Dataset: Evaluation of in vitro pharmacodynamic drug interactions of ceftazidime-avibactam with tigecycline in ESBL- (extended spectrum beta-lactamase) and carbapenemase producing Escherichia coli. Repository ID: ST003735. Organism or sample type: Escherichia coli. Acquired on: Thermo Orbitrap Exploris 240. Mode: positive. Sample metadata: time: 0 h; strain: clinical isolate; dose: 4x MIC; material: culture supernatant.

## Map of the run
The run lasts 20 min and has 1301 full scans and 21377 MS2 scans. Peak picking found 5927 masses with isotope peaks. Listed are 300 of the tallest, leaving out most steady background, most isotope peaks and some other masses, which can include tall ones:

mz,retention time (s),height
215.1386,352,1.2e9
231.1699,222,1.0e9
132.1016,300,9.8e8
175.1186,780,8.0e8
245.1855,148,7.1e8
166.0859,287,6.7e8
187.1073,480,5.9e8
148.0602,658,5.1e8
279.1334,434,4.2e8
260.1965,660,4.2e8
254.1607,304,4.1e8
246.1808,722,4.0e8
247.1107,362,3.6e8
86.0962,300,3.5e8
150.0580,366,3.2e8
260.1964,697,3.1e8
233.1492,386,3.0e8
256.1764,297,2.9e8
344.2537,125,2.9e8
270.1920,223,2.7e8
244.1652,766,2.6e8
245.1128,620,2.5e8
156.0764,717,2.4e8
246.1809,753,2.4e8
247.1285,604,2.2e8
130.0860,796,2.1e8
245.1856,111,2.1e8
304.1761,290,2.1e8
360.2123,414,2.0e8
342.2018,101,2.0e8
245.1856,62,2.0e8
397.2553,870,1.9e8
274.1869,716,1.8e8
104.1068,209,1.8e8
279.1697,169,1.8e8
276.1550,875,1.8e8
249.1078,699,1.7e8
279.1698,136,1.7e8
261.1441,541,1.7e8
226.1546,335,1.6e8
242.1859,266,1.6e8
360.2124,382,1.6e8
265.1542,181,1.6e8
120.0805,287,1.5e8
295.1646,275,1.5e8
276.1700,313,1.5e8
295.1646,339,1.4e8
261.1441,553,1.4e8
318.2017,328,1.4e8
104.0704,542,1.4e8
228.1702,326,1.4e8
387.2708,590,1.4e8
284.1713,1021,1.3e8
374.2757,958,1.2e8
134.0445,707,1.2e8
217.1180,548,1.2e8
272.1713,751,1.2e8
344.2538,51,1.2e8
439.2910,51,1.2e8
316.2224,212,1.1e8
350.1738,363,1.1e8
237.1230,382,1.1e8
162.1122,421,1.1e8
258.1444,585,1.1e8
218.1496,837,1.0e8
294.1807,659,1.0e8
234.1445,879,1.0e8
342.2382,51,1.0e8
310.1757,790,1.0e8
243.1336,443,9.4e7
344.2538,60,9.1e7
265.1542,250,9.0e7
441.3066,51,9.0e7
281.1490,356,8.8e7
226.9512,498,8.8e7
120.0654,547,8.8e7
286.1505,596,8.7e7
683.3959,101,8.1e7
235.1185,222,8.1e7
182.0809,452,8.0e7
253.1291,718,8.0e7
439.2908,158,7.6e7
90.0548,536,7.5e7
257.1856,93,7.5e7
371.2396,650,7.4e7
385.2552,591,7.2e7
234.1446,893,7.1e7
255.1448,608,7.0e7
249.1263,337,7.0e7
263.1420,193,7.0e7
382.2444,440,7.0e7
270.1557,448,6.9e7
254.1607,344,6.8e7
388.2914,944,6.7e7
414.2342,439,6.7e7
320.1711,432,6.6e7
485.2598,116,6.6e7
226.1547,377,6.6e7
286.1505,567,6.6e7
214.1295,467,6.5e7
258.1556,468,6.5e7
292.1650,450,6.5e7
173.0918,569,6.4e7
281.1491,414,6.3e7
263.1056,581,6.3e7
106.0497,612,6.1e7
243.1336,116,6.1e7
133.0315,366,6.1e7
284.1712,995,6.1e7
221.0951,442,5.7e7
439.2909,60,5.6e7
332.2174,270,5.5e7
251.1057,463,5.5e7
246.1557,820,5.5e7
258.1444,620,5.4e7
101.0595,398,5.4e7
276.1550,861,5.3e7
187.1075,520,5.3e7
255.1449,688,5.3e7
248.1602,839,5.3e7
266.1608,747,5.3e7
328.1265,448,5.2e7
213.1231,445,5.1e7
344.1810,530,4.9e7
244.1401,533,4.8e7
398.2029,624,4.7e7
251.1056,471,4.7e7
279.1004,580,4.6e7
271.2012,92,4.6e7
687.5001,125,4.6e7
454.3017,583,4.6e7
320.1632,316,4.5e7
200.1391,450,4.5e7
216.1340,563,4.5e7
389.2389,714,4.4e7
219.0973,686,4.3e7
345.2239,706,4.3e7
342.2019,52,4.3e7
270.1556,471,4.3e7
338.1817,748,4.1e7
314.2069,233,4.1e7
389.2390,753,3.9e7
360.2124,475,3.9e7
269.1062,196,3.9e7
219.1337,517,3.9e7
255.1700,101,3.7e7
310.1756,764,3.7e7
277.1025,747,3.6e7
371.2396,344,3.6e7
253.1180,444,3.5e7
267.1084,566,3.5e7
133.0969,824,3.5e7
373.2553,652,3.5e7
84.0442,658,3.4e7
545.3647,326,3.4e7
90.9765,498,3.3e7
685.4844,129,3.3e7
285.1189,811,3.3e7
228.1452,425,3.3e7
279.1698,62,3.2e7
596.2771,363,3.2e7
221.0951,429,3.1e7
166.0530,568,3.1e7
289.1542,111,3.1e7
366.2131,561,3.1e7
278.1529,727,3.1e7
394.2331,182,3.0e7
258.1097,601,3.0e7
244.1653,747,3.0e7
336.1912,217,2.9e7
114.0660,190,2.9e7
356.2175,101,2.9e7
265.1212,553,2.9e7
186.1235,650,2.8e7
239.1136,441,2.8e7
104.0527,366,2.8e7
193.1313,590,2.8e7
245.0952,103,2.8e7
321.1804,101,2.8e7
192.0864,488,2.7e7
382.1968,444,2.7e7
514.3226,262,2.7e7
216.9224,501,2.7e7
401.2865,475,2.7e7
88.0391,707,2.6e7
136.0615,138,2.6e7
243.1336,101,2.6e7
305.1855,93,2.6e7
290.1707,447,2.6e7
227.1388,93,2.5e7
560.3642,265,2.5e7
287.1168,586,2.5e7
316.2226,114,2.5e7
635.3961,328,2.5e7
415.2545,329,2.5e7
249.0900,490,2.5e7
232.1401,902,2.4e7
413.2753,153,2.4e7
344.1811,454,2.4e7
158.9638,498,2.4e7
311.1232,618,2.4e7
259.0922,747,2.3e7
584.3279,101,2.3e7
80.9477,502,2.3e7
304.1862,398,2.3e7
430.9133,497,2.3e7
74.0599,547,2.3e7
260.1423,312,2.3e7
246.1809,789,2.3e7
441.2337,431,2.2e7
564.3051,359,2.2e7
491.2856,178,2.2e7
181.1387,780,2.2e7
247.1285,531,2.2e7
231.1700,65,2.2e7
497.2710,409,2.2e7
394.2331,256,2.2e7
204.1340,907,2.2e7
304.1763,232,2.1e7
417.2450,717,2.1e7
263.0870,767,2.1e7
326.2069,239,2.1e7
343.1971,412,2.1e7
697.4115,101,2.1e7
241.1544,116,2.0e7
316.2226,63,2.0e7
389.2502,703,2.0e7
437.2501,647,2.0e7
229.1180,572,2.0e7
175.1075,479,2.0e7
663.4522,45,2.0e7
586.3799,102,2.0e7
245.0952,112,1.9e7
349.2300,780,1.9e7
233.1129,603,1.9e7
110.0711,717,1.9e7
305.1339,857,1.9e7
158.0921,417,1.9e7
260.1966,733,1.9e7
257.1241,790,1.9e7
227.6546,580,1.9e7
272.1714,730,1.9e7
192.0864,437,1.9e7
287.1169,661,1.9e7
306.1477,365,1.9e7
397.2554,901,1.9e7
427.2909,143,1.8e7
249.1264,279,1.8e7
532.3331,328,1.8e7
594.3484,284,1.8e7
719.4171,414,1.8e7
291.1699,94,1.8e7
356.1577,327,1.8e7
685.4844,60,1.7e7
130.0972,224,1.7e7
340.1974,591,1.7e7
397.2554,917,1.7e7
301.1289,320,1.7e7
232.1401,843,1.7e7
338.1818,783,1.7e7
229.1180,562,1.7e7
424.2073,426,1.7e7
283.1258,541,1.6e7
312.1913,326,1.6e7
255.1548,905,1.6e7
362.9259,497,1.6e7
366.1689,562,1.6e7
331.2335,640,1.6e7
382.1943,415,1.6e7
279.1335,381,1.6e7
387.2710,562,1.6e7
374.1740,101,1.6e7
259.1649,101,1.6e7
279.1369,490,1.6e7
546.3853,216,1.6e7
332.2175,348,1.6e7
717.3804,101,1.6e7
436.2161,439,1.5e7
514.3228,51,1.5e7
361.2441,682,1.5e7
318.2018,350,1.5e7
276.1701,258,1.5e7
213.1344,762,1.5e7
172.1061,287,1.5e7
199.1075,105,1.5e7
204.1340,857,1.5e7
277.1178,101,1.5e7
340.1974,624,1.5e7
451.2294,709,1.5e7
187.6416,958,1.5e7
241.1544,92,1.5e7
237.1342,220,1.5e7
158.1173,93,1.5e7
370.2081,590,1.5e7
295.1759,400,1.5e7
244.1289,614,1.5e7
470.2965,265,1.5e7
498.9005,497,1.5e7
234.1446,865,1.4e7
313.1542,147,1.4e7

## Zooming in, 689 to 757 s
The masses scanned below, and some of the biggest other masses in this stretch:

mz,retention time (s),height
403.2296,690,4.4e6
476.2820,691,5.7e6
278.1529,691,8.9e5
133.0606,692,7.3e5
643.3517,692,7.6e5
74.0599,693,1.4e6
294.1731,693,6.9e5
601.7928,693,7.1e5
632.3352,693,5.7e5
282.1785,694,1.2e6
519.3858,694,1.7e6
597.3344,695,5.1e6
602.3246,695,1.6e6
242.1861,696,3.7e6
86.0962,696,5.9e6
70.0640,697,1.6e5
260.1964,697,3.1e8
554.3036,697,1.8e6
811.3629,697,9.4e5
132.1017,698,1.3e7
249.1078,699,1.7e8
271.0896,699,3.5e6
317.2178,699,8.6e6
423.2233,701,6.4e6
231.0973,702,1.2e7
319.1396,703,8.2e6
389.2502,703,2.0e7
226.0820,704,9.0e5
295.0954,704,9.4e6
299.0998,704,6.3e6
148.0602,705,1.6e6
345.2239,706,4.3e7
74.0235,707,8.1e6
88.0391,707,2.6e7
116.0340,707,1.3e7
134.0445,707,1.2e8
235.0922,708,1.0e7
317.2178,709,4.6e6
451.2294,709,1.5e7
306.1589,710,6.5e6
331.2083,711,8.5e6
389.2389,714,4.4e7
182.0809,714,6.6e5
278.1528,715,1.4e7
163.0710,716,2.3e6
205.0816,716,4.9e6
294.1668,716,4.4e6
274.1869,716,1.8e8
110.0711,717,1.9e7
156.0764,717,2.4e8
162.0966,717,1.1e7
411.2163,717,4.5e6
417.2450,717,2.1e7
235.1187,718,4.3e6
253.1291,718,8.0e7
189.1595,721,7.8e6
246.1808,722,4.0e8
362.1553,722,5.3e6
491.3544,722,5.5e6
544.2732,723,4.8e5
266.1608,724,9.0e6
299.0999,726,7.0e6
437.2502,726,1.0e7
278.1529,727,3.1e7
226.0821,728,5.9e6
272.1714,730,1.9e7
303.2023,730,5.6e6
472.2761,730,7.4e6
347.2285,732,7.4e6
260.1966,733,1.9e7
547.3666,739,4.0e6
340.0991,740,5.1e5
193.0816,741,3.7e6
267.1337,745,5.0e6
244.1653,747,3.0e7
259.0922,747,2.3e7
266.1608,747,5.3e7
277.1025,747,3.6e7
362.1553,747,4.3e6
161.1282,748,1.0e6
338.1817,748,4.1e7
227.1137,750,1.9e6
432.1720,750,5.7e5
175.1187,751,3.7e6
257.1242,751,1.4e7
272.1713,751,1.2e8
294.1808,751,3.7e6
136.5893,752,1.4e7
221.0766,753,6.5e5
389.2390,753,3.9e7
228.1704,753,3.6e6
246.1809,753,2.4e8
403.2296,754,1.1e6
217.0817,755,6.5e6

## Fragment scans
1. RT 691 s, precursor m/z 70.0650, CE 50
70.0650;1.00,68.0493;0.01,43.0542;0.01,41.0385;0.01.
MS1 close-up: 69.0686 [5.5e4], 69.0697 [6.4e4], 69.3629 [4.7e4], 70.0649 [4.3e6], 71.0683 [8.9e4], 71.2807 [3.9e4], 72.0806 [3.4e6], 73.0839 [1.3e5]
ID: Ion formula C4H8N+; adduct and structure open. May be an in-source fragment.
Peak formulas, by exact mass: 70.0650 C4H8N+ precursor; 43.0542 C3H7+ (loss of HCN); 41.0385 C3H5+ (loss of CH3N)

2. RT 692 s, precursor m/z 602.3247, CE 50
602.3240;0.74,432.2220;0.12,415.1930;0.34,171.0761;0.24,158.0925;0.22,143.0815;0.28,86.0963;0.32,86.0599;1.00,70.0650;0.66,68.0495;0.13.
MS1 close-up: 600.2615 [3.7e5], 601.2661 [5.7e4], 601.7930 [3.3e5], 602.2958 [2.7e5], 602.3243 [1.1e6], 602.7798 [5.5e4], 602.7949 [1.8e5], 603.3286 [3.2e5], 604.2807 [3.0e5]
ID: Likely formula C24H43N9O9 ([M+H]+, ion C24H44N9O9+).
Peak formulas, by exact mass: 602.3240 C24H44N9O9+ precursor; 415.1930 C16H27N6O7+; 171.0761 C7H11N2O3+; 158.0925 C6H12N3O2+; 143.0815 C6H11N2O2+; 86.0963 C5H12N+; 86.0599 C4H8NO+; 70.0650 C4H8N+; 68.0495 C4H6N+

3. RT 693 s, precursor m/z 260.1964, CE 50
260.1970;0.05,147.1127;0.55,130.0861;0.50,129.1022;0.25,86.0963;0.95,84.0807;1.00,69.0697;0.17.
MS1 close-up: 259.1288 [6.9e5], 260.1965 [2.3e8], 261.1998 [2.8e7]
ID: Likely formula C12H25N3O3 ([M+H]+, ion C12H26N3O3+). Class: Carboxylic acids and derivatives.
Peak formulas, by exact mass: 260.1970 C12H26N3O3+ precursor; 147.1127 C6H15N2O2+; 130.0861 C6H12NO2+; 129.1022 C6H13N2O+; 86.0963 C5H12N+; 84.0807 C5H10N+; 69.0697 C5H9+
Chance of each structure for C12H25N3O3 [M+H]+: isoleucyl-lysine, CCC(C)C(N)C(=O)NC(CCCCN)C(=O)O (0.20); leucyllysine, CC(C)CC(N)C(=O)NC(CCCCN)C(=O)O (0.12); not listed (0.68)

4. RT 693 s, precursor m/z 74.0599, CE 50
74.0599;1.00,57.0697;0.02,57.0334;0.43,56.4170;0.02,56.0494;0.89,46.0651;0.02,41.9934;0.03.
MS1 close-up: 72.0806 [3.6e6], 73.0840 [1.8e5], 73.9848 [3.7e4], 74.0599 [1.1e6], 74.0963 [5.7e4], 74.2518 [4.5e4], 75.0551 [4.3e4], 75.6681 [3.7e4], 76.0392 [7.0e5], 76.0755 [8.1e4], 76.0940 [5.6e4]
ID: Likely formula C3H7NO ([M+H]+, ion C3H8NO+).
Peak formulas, by exact mass: 74.0599 C3H8NO+ precursor; 57.0334 C3H5O+ (loss of NH3); 56.0494 C3H6N+ (loss of H2O)
Chance of each structure for C3H7NO [M+H]+: Aminoacetone, CC(=O)CN (0.39); Propanamide, CCC(N)=O (0.09); 2-aminoprop-2-en-1-ol, C=C(N)CO (0.03); not listed (0.49)

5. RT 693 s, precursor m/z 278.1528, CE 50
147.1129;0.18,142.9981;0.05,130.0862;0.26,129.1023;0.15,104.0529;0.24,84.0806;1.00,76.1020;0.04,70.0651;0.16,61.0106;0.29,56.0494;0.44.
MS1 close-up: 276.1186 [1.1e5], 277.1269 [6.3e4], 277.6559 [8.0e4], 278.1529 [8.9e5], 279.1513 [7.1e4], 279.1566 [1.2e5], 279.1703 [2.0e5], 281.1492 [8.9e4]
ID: Tentatively methionyllysine, CSCCC(N)C(=O)NC(CCCCN)C(=O)O or a related isomer (C11H23N3O3S, [M+H]+). Class: Carboxylic acids and derivatives.
Peak formulas, by exact mass: 147.1129 C6H15N2O2+; 130.0862 C6H12NO2+; 129.1023 C6H13N2O+; 104.0529 C4H10NS+; 84.0806 C5H10N+; 70.0651 C4H8N+; 61.0106 C2H5S+; 56.0494 C3H6N+

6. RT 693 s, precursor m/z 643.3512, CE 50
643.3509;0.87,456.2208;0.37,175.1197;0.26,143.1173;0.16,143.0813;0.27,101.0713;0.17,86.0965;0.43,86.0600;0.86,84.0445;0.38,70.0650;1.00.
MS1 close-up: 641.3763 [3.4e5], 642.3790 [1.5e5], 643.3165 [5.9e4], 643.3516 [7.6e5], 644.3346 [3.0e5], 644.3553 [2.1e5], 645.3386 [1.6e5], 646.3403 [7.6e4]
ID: Likely formula C26H46N10O9 ([M+H]+, ion C26H47N10O9+).
Peak formulas, by exact mass: 643.3509 C26H47N10O9+ precursor; 143.1173 C7H15N2O+; 143.0813 C6H11N2O2+; 101.0713 C4H9N2O+; 86.0965 C5H12N+; 86.0600 C4H8NO+; 84.0445 C4H6NO+; 70.0650 C4H8N+

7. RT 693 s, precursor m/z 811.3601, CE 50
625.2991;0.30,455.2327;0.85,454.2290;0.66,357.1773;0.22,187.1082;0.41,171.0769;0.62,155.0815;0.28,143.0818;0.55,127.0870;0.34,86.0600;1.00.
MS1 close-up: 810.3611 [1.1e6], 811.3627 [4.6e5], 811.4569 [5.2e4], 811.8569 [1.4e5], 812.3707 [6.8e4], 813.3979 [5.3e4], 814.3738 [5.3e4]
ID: Small ions: 155.0815 C7H11N2O2+, 143.0818 C6H11N2O2+, 86.0600 C4H8NO+.

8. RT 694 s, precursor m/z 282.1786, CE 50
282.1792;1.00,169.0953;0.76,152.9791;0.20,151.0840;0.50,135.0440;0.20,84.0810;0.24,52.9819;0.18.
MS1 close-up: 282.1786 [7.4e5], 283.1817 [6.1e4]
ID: Elutes with scan 3, and the two masses fit one molecule, C12H25N3O3, as [M+H]+ there and [M+Na]+ here. The ion is then C12H25N3NaO3+.
Peak formulas, by exact mass: 282.1792 C12H25N3NaO3+ precursor; 169.0953 C6H14N2NaO2+; 151.0840 C6H12N2NaO+; 135.0440 C8H7O2+; 84.0810 C5H10N+

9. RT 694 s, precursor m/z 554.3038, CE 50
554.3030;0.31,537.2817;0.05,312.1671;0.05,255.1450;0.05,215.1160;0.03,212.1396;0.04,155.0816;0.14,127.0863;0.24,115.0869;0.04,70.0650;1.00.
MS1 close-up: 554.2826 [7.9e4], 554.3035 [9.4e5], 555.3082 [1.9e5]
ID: Likely formula C23H39N9O7 ([M+H]+, ion C23H40N9O7+). Class: Polypeptides.
Peak formulas, by exact mass: 554.3030 C23H40N9O7+ precursor; 312.1671 C13H22N5O4+; 255.1450 C11H19N4O3+; 155.0816 C7H11N2O2+; 127.0863 C6H11N2O+; 70.0650 C4H8N+
Chance of each structure for C23H39N9O7 [M+H]+: CC(NC(=O)C1CCCN1C(=O)CN)C(=O)NCC(=O)N1CCCC1C(=O)NC(CCCN=C(N)N)C(=O)O (0.33); not listed (0.67)

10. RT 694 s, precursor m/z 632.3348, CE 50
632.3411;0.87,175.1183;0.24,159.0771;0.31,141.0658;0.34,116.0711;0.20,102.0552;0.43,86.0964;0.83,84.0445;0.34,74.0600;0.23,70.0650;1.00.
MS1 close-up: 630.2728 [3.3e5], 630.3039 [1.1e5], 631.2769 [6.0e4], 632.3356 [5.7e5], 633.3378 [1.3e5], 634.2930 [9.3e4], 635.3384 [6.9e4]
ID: Small ions: 141.0658 C6H9N2O2+, 102.0552 C4H8NO2+, 86.0964 C5H12N+, 84.0445 C4H6NO+, 74.0600 C3H8NO+, 70.0650 C4H8N+.

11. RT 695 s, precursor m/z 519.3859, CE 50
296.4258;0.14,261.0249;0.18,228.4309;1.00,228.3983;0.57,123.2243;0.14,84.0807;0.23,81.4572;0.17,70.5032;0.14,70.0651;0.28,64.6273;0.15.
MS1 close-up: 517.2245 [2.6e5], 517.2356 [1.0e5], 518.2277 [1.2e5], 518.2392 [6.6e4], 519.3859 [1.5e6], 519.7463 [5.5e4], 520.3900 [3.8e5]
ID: Ion formula probably C24H51N6O6+. Another ion of the same compound would help confirm this. Much of the strong signal is not assigned to this ion.

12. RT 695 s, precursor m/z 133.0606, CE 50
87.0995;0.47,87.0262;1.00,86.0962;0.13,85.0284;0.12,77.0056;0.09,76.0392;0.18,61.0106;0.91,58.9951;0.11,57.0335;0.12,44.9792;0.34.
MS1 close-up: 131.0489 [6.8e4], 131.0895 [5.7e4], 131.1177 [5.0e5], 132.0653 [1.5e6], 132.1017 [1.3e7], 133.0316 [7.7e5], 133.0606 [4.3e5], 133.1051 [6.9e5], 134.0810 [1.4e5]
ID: Likely formula C4H8N2O3 ([M+H]+, ion C4H9N2O3+). Much of the strong signal is not assigned to this ion. The spectrum may be mixed.

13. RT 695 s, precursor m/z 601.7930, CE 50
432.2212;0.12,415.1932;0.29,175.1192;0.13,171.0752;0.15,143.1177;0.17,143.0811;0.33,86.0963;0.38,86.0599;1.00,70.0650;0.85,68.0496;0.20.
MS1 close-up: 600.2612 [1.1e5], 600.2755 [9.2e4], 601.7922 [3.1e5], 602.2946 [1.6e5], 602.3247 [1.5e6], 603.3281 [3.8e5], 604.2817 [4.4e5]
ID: Small ions: 143.1177 C7H15N2O+, 143.0811 C6H11N2O2+, 86.0963 C5H12N+, 86.0599 C4H8NO+, 70.0650 C4H8N+, 68.0496 C4H6N+.

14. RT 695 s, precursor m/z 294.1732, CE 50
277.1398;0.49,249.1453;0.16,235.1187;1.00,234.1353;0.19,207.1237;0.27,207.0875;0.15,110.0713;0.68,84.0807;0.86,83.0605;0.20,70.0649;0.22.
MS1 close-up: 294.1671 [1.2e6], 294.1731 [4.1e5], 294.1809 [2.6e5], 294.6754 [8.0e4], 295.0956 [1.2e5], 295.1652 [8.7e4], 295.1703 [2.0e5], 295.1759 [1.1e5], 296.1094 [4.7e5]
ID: Small ions: 110.0713 C5H8N3+, 84.0807 C5H10N+, 83.0605 C4H7N2+, 70.0649 C4H8N+. The spectrum may be mixed.

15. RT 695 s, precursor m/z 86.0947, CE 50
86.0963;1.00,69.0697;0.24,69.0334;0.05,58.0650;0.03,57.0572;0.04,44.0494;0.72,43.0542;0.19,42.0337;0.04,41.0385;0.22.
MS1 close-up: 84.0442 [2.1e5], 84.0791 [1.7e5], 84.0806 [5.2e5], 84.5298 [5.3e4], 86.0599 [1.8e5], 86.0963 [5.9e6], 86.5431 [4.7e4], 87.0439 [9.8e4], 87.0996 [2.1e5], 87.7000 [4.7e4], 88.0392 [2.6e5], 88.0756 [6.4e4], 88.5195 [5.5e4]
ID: Likely formula C5H11N ([M+H]+, ion C5H12N+).
Peak formulas, by exact mass: 86.0963 C5H12N+ precursor; 69.0697 C5H9+ (loss of NH3); 58.0650 C3H8N+ (loss of C2H4); 44.0494 C2H6N+ (loss of C3H6); 43.0542 C3H7+ (loss of C2H5N); 42.0337 C2H4N+ (loss of C3H8); 41.0385 C3H5+ (loss of C2H7N)

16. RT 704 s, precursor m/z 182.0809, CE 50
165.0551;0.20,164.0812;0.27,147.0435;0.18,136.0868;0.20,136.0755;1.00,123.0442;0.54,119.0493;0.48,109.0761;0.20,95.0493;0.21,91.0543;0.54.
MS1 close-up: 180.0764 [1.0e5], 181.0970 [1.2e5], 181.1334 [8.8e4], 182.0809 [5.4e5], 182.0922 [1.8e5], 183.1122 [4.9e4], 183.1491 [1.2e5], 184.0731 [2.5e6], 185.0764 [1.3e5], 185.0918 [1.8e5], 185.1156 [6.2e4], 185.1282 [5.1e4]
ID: [M+H]+ of C9H11NO3: Tyrosine, NC(Cc1ccc(O)cc1)C(=O)O. Class: Carboxylic acids and derivatives.
Peak formulas, by exact mass: 165.0551 C9H9O3+ (loss of NH3); 147.0435 C9H7O2+ (loss of H2O + NH3); 136.0755 C8H10NO+ tyrosine immonium; 123.0442 C7H7O2+ (loss of C2H5NO); 119.0493 C8H7O+ (loss of CH5NO2); 95.0493 C6H7O+ (piece *c1ccc(O)cc1); 91.0543 C7H7+ benzyl/tropylium
Chance of each structure for C9H11NO3 [M+H]+: Tyrosine, NC(Cc1ccc(O)cc1)C(=O)O (0.91); not listed (0.09)

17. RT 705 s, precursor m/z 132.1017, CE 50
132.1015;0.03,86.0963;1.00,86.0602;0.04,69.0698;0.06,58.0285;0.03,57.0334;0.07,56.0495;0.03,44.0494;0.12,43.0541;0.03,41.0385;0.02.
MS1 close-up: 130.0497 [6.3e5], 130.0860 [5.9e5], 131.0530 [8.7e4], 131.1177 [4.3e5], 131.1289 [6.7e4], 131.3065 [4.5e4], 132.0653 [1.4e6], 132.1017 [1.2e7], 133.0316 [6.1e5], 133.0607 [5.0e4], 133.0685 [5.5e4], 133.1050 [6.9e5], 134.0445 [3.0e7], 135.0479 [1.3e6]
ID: C6H13NO2, [M+H]+: Leucine or an isomer (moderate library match). CC(C)CC(N)C(=O)O The spectrum does not separate it from Norleucine (CCCCC(N)C(=O)O). (Organic acids and derivatives > Carboxylic acids and derivatives).
Peak formulas, by exact mass: 132.1015 C6H14NO2+ precursor; 86.0963 C5H12N+ (loss of CH2O2); 69.0698 C5H9+ (loss of CH5NO2); 44.0494 C2H6N+ (loss of C4H8O2); 43.0541 C3H7+ (loss of C3H7NO2); 41.0385 C3H5+ (loss of C3H9NO2)

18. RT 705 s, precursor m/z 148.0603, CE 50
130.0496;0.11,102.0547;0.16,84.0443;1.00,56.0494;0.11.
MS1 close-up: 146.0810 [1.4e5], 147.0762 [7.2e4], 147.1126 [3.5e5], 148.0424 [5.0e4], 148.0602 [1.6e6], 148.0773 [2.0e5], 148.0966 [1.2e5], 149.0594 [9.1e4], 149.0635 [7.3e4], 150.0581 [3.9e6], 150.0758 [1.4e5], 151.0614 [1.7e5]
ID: Ion formula C5H10NO4+; adduct and structure open. Class: Carboxylic acids and derivatives.
Peak formulas, by exact mass: 130.0496 C5H8NO3+ (loss of H2O); 102.0547 C4H8NO2+ (loss of CH2O2); 84.0443 C4H6NO+ (loss of CH2O2 + H2O); 56.0494 C3H6N+ (loss of C2H4O4)

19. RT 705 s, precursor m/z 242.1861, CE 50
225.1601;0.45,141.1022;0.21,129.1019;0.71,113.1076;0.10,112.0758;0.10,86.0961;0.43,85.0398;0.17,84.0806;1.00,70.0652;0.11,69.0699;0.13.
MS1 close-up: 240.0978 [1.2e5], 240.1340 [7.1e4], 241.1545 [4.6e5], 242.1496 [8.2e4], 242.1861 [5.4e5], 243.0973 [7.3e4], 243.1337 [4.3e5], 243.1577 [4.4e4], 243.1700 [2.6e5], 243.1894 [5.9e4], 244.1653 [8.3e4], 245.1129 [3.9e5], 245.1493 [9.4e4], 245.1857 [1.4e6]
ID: This mass peaks at the same time as that of scan 3, and the two masses fit one molecule, C12H25N3O3, as [M+H]+ there and [M+H-H2O]+ here. The ion is then C12H24N3O2+.
Peak formulas, by exact mass: 225.1601 C12H21N2O2+ (loss of NH3); 141.1022 C7H13N2O+; 129.1019 C6H13N2O+; 113.1076 C6H13N2+; 112.0758 C6H10NO+; 86.0961 C5H12N+; 85.0398 C3H5N2O+; 84.0806 C5H10N+; 70.0652 C4H8N+; 69.0699 C5H9+
Chance of each structure for C12H23N3O2 [M+H]+: 3-(4-aminobutyl)-6-(2-methylpropyl)piperazine-2,5-dione, CC(C)CC1NC(=O)C(CCCCN)NC1=O (0.24); 3-(4-aminobutyl)-6-[(2S)-butan-2-yl]piperazine-2,5-dione, CCC(C)C1NC(=O)C(CCCCN)NC1=O (in silico) (0.04); not listed (0.72)

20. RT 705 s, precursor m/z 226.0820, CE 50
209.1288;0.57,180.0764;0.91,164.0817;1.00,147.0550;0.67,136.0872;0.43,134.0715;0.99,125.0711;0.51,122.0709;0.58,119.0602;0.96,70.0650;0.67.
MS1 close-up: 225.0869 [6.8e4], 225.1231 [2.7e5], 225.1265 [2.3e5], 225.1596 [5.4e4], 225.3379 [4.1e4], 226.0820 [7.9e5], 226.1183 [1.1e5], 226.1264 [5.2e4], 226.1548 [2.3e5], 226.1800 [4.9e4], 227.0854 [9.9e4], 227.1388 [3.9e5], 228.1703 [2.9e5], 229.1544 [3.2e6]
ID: Likely formula C9H11N3O4 ([M+H]+, ion C9H12N3O4+). Class: Carboxylic acids and derivatives.
Peak formulas, by exact mass: 180.0764 C8H10N3O2+ (loss of CH2O2); 164.0817 C8H10N3O+ (loss of CH2O3); 147.0550 C8H7N2O+ (loss of CH5NO3); 136.0872 C7H10N3+ (loss of C2H2O4); 134.0715 C7H8N3+ (loss of C2H4O4); 125.0711 C6H9N2O+; 122.0709 C6H8N3+; 119.0602 C7H7N2+; 70.0650 C4H8N+
Chance of each structure for C9H11N3O4 [M+H]+: 3-[(3S)-3-amino-3-carboxypropyl]pyrazine-2-carboxylic acid, NC(CCc1nccnc1C(=O)O)C(=O)O (0.09); 2-[5-(2-aminoethyl)-1H-imidazol-2-yl]but-2-enedioic acid, NCCc1cnc(C(=CC(=O)O)C(=O)O)[nH]1 (0.03); not listed (0.88)

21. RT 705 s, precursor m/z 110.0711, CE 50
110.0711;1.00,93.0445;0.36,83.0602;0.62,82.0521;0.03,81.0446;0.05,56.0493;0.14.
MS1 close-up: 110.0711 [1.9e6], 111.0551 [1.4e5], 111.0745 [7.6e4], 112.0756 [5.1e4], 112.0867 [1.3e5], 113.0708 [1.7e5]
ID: Ion formula C5H8N3+; adduct and structure open. May be an in-source fragment.
Peak formulas, by exact mass: 110.0711 C5H8N3+ precursor; 93.0445 C5H5N2+ (loss of NH3); 83.0602 C4H7N2+ (loss of HCN); 81.0446 C4H5N2+ (loss of CH3N); 56.0493 C3H6N+ (loss of C2H2N2)

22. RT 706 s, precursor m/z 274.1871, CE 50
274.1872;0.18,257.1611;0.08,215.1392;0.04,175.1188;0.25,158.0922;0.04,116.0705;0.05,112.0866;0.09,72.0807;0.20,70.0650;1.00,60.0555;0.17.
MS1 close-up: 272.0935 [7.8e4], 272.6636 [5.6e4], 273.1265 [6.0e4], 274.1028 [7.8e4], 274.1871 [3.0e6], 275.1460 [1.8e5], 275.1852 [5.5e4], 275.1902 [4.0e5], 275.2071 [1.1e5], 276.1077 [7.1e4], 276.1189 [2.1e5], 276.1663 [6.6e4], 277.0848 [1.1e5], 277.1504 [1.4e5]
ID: Likely formula C11H23N5O3 ([M+H]+, ion C11H24N5O3+). Class: Carboxylic acids and derivatives.
Peak formulas, by exact mass: 274.1872 C11H24N5O3+ precursor; 257.1611 C11H21N4O3+ (loss of NH3); 175.1188 C6H15N4O2+ (loss of C5H9NO); 116.0705 C5H10NO2+; 112.0866 C5H10N3+; 72.0807 C4H10N+; 70.0650 C4H8N+
Chance of each structure for C11H23N5O3 [M+H]+: Arg-Val, CC(C)C(NC(=O)C(N)CCCNC(=N)N)C(=O)O (0.16); not listed (0.84)

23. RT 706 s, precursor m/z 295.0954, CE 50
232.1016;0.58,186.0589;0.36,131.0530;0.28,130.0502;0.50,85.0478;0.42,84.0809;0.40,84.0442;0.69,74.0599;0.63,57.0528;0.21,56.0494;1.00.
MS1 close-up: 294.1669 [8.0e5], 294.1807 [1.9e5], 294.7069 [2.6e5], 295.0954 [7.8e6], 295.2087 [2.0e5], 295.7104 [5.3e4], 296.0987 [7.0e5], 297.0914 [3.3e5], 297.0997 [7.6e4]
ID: Likely formula C10H18N2O6S ([M+H]+, ion C10H19N2O6S+). Class: Carboxylic acids and derivatives.
Peak formulas, by exact mass: 186.0589 C8H12NO2S+; 131.0530 C6H11OS+; 130.0502 C5H8NO3+; 84.0809 C5H10N+; 84.0442 C4H6NO+; 74.0599 C3H8NO+; 56.0494 C3H6N+

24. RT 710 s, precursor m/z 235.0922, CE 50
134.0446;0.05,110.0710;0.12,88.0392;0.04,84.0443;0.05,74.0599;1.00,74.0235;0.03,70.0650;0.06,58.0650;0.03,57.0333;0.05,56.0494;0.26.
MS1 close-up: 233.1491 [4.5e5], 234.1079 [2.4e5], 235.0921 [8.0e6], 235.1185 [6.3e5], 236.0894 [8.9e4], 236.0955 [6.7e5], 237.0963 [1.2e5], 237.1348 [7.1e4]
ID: Likely formula C8H14N2O6 ([M+H]+, ion C8H15N2O6+). Class: Carboxylic acids and derivatives.
Peak formulas, by exact mass: 134.0446 C4H8NO4+; 84.0443 C4H6NO+; 74.0599 C3H8NO+; 70.0650 C4H8N+; 57.0333 C3H5O+; 56.0494 C3H6N+
Chance of each structure for C8H14N2O6 [M+H]+: Thr-Asp, CC(O)C(N)C(=O)NC(CC(=O)O)C(=O)O (0.43); not listed (0.57)

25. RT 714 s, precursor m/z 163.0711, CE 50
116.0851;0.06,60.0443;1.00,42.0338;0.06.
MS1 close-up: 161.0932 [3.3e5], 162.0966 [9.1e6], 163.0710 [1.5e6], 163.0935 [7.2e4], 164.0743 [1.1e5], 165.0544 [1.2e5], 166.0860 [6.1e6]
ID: Likely formula C5H10N2O4 ([M+H]+, ion C5H11N2O4+). Class: Carboxylic acids and derivatives.
Peak formulas, by exact mass: 60.0443 C2H6NO+; 42.0338 C2H4N+
Chance of each structure for C5H10N2O4 [M+H]+: Serylglycine, NC(CO)C(=O)NCC(=O)O (0.34); Glycyl-serine, NCC(=O)NC(CO)C(=O)O (0.03); not listed (0.63)

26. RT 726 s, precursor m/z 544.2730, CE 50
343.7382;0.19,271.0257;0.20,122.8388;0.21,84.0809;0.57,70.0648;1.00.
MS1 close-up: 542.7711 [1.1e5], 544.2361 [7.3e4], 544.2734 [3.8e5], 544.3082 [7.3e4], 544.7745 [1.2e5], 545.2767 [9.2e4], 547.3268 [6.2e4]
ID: Candidate ion formulas, none certain: C26H42NO11+ 0.11. Small ions: 84.0809 C5H10N+, 70.0648 C4H8N+.

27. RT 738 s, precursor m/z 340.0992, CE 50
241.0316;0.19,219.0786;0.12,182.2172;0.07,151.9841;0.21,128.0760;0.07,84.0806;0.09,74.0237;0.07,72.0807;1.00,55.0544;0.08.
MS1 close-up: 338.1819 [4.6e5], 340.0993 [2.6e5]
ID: Likely formula C11H21N3O5S2 ([M+H]+, ion C11H22N3O5S2+). Class: Carboxylic acids and derivatives.
Peak formulas, by exact mass: 241.0316 C6H13N2O4S2+ (loss of C5H9NO); 219.0786 C8H15N2O3S+; 151.9841 C3H6NO2S2+; 84.0806 C5H10N+; 74.0237 C2H4NO2+; 72.0807 C4H10N+; 55.0544 C4H7+
Chance of each structure for C11H21N3O5S2 [M+H]+: CC(C)C(N)C(=O)NC(CSSCC(N)C(=O)O)C(=O)O (in silico) (0.20); not listed (0.80)

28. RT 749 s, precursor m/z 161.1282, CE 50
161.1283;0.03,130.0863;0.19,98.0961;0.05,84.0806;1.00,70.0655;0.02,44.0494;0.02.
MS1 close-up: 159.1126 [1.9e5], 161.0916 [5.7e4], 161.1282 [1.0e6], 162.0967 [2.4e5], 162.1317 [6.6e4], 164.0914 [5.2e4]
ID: Ion formula C7H17N2O2+; adduct and structure open. Class: Carboxylic acids and derivatives.
Peak formulas, by exact mass: 161.1283 C7H17N2O2+ precursor; 130.0863 C6H12NO2+ (loss of CH5N); 98.0961 C6H12N+ (loss of CH5NO2); 84.0806 C5H10N+ (loss of C2H7NO2)

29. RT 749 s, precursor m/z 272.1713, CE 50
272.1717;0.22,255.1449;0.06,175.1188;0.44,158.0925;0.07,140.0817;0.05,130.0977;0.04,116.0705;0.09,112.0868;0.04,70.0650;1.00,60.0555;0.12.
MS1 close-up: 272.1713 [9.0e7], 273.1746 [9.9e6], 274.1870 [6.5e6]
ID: Likely formula C11H21N5O3 ([M+H]+, ion C11H22N5O3+). Class: Carboxylic acids and derivatives.
Peak formulas, by exact mass: 272.1717 C11H22N5O3+ precursor; 255.1449 C11H19N4O3+ (loss of NH3); 175.1188 C6H15N4O2+ (loss of C5H7NO); 158.0925 C6H12N3O2+; 140.0817 C6H10N3O+; 130.0977 C5H12N3O+; 116.0705 C5H10NO2+; 112.0868 C5H10N3+; 70.0650 C4H8N+
Chance of each structure for C11H21N5O3 [M+H]+: NC(N)=NCCCC(N)C(=O)N1CCCC1C(=O)O (0.40); Prolylarginine, N=C(N)NCCCC(NC(=O)C1CCCN1)C(=O)O (0.07); not listed (0.53)

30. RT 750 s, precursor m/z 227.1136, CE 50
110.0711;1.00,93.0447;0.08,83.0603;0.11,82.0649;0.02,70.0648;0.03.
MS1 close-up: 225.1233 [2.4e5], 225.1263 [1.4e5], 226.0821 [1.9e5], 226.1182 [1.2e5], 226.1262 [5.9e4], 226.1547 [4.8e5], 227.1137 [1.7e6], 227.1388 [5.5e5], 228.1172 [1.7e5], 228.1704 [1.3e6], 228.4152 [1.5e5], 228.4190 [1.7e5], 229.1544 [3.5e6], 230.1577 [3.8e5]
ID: Likely formula C9H14N4O3 ([M+H]+, ion C9H15N4O3+). Class: Carboxylic acids and derivatives.
Peak formulas, by exact mass: 110.0711 C5H8N3+; 93.0447 C5H5N2+; 83.0603 C4H7N2+
Chance of each structure for C9H14N4O3 [M+H]+: CC(NC(=O)C(N)Cc1cnc[nH]1)C(=O)O (0.12); Alanylhistidine, CC(N)C(=O)NC(Cc1cnc[nH]1)C(=O)O (0.03); not listed (0.85)

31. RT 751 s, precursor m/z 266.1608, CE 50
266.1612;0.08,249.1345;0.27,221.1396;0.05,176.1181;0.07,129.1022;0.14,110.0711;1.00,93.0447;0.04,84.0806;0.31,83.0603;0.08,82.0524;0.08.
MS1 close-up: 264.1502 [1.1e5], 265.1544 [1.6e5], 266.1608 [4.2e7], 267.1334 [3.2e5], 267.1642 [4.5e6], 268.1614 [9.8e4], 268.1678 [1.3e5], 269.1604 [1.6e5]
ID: Ion formula C12H20N5O2+; adduct and structure open. Class: Carboxylic acids and derivatives.
Peak formulas, by exact mass: 266.1612 C12H20N5O2+ precursor; 249.1345 C12H17N4O2+ (loss of NH3); 176.1181 C10H14N3+ (loss of C2H6N2O2); 129.1022 C6H13N2O+; 110.0711 C5H8N3+; 93.0447 C5H5N2+; 84.0806 C5H10N+; 83.0603 C4H7N2+

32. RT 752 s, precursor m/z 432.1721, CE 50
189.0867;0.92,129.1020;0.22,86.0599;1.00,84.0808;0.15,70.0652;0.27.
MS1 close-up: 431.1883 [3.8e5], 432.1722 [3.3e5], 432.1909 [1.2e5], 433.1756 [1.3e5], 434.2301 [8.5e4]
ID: Likely formula C16H25N5O9 ([M+H]+, ion C16H26N5O9+).
Peak formulas, by exact mass: 189.0867 C7H13N2O4+; 129.1020 C6H13N2O+; 86.0599 C4H8NO+; 84.0808 C5H10N+; 70.0652 C4H8N+

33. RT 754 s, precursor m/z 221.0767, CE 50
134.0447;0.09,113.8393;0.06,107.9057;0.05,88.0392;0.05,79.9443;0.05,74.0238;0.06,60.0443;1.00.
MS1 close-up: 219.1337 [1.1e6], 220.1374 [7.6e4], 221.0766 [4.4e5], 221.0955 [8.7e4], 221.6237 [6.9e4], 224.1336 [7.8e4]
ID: Likely formula C7H12N2O6 ([M+H]+, ion C7H13N2O6+). Class: Carboxylic acids and derivatives.
Peak formulas, by exact mass: 134.0447 C4H8NO4+ (loss of C3H5NO2); 88.0392 C3H6NO2+; 74.0238 C2H4NO2+; 60.0443 C2H6NO+
Chance of each structure for C7H12N2O6 [M+H]+: H-ser-asp-oh, NC(CO)C(=O)NC(CC(=O)O)C(=O)O (0.48); not listed (0.52)

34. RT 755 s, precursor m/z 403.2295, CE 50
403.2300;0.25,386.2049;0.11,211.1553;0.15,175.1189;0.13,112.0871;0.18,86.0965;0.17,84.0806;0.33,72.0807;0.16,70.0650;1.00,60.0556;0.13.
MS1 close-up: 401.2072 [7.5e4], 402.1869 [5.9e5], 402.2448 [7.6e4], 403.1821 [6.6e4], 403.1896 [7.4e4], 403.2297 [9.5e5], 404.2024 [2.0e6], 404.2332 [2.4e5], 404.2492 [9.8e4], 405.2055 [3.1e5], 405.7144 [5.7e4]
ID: Likely formula C16H30N6O6 ([M+H]+, ion C16H31N6O6+).
Peak formulas, by exact mass: 403.2300 C16H31N6O6+ precursor; 211.1553 C10H19N4O+; 175.1189 C6H15N4O2+; 112.0871 C5H10N3+; 86.0965 C5H12N+; 84.0806 C5H10N+; 72.0807 C4H10N+; 70.0650 C4H8N+

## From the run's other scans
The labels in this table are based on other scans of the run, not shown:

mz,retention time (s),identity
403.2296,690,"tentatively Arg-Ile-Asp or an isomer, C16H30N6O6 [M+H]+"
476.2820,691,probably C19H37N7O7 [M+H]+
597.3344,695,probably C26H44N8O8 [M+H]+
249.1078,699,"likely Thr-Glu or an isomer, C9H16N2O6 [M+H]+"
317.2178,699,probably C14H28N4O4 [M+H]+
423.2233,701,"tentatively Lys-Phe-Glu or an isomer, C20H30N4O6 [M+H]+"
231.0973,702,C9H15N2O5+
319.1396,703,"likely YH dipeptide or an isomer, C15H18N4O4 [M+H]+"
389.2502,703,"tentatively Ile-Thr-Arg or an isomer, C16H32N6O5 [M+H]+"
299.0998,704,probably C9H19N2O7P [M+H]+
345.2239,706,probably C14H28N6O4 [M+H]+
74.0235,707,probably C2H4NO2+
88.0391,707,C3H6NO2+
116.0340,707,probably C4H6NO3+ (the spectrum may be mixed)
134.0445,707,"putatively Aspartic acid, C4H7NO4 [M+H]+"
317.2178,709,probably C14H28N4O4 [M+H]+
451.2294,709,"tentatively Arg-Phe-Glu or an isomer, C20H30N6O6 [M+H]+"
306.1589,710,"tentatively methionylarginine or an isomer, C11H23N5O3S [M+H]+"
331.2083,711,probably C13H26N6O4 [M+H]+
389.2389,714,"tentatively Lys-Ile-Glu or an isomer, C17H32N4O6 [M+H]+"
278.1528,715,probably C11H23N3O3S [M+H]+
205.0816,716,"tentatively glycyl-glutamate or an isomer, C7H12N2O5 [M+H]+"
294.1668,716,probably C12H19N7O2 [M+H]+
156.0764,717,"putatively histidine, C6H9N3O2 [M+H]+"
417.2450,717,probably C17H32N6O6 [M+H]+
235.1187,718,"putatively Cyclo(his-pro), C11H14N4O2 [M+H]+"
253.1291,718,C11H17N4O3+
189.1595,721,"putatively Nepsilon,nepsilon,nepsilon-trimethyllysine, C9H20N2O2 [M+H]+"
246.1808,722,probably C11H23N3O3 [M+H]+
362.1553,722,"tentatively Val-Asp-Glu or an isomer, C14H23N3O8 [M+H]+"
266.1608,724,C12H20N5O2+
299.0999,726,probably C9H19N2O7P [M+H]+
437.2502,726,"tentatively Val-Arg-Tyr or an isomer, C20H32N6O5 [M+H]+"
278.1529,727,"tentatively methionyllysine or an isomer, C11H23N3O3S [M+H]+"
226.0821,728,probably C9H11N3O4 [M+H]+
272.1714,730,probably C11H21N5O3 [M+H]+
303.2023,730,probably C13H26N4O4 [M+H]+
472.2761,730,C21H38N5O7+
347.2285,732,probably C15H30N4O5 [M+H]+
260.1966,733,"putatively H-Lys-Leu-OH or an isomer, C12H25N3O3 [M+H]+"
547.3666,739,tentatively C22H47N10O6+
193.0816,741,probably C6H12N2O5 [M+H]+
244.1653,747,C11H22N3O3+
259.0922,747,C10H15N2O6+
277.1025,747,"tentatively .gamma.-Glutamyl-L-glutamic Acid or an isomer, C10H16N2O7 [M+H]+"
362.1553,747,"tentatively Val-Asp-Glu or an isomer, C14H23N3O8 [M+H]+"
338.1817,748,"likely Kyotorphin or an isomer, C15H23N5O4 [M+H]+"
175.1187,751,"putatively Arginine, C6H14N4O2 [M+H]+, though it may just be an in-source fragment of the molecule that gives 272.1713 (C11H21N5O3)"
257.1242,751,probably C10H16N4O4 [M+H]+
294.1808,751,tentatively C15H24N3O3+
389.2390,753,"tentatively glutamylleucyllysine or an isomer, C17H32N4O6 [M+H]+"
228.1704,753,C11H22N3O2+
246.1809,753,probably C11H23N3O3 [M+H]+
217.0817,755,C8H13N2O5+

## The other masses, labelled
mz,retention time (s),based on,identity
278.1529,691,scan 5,"tentatively methionyllysine or an isomer, C11H23N3O3S [M+H]+"
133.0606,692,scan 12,probably C4H8N2O3 [M+H]+ (the spectrum may be mixed)
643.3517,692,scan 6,probably C26H46N10O9 [M+H]+
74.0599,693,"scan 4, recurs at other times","probably C3H7NO [M+H]+ (perhaps background, or a peak's tail)"
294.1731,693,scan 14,no label
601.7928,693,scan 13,no label
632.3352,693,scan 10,no label
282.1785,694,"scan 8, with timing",probably [M+Na]+ of the molecule that gives 260.1964 (C12H25N3O3)
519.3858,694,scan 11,tentatively C24H51N6O6+ (the spectrum may be mixed)
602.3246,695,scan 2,probably C24H43N9O9 [M+H]+
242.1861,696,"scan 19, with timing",probably [M+H-H2O]+ of the molecule that gives 260.1964 (C12H25N3O3)
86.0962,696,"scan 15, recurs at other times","probably C5H11N [M+H]+ (perhaps background, or a peak's tail)"
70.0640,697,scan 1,C4H8N+
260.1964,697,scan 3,probably C12H25N3O3 [M+H]+
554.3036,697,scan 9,probably C23H39N9O7 [M+H]+
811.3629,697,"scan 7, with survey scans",probably an isotope peak of 810.3610
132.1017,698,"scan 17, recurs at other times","tentatively Leucine or an isomer, C6H13NO2 [M+H]+ (perhaps background, or a peak's tail)"
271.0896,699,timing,probably [M+Na]+ of the molecule that gives 249.1078 (likely Thr-Glu or an isomer)
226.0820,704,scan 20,probably C9H11N3O4 [M+H]+
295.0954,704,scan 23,probably C10H18N2O6S [M+H]+
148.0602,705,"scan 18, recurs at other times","C5H10NO4+ (perhaps background, or a peak's tail)"
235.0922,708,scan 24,probably C8H14N2O6 [M+H]+
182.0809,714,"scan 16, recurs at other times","Tyrosine, C9H11NO3 [M+H]+ (perhaps background, or a peak's tail)"
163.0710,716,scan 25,probably C5H10N2O4 [M+H]+
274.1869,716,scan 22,probably C11H23N5O3 [M+H]+
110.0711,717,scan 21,C5H8N3+
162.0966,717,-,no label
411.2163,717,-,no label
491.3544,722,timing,probably [2M+H]+ of the molecule that gives 246.1808 (C11H23N3O3)
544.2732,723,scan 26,no label
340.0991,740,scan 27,probably C11H21N3O5S2 [M+H]+
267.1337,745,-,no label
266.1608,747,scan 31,C12H20N5O2+
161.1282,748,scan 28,C7H17N2O2+
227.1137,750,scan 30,probably C9H14N4O3 [M+H]+
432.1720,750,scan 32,probably C16H25N5O9 [M+H]+
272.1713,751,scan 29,probably C11H21N5O3 [M+H]+
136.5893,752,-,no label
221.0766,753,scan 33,probably C7H12N2O6 [M+H]+
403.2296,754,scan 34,probably C16H30N6O6 [M+H]+

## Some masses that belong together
- At 697 s, 3 masses probably come from one molecule, C12H25N3O3: 260.1964 [M+H]+, 282.1785 [M+Na]+ and 242.1861 [M+H-H2O]+.
- At 699 s, 2 masses probably come from one molecule, likely Thr-Glu or an isomer (C9H16N2O6): 249.1078 [M+H]+ and 271.0896 [M+Na]+.
- At 722 s, 2 masses probably come from one molecule, C11H23N3O3: 246.1808 [M+H]+ and 491.3544 [2M+H]+.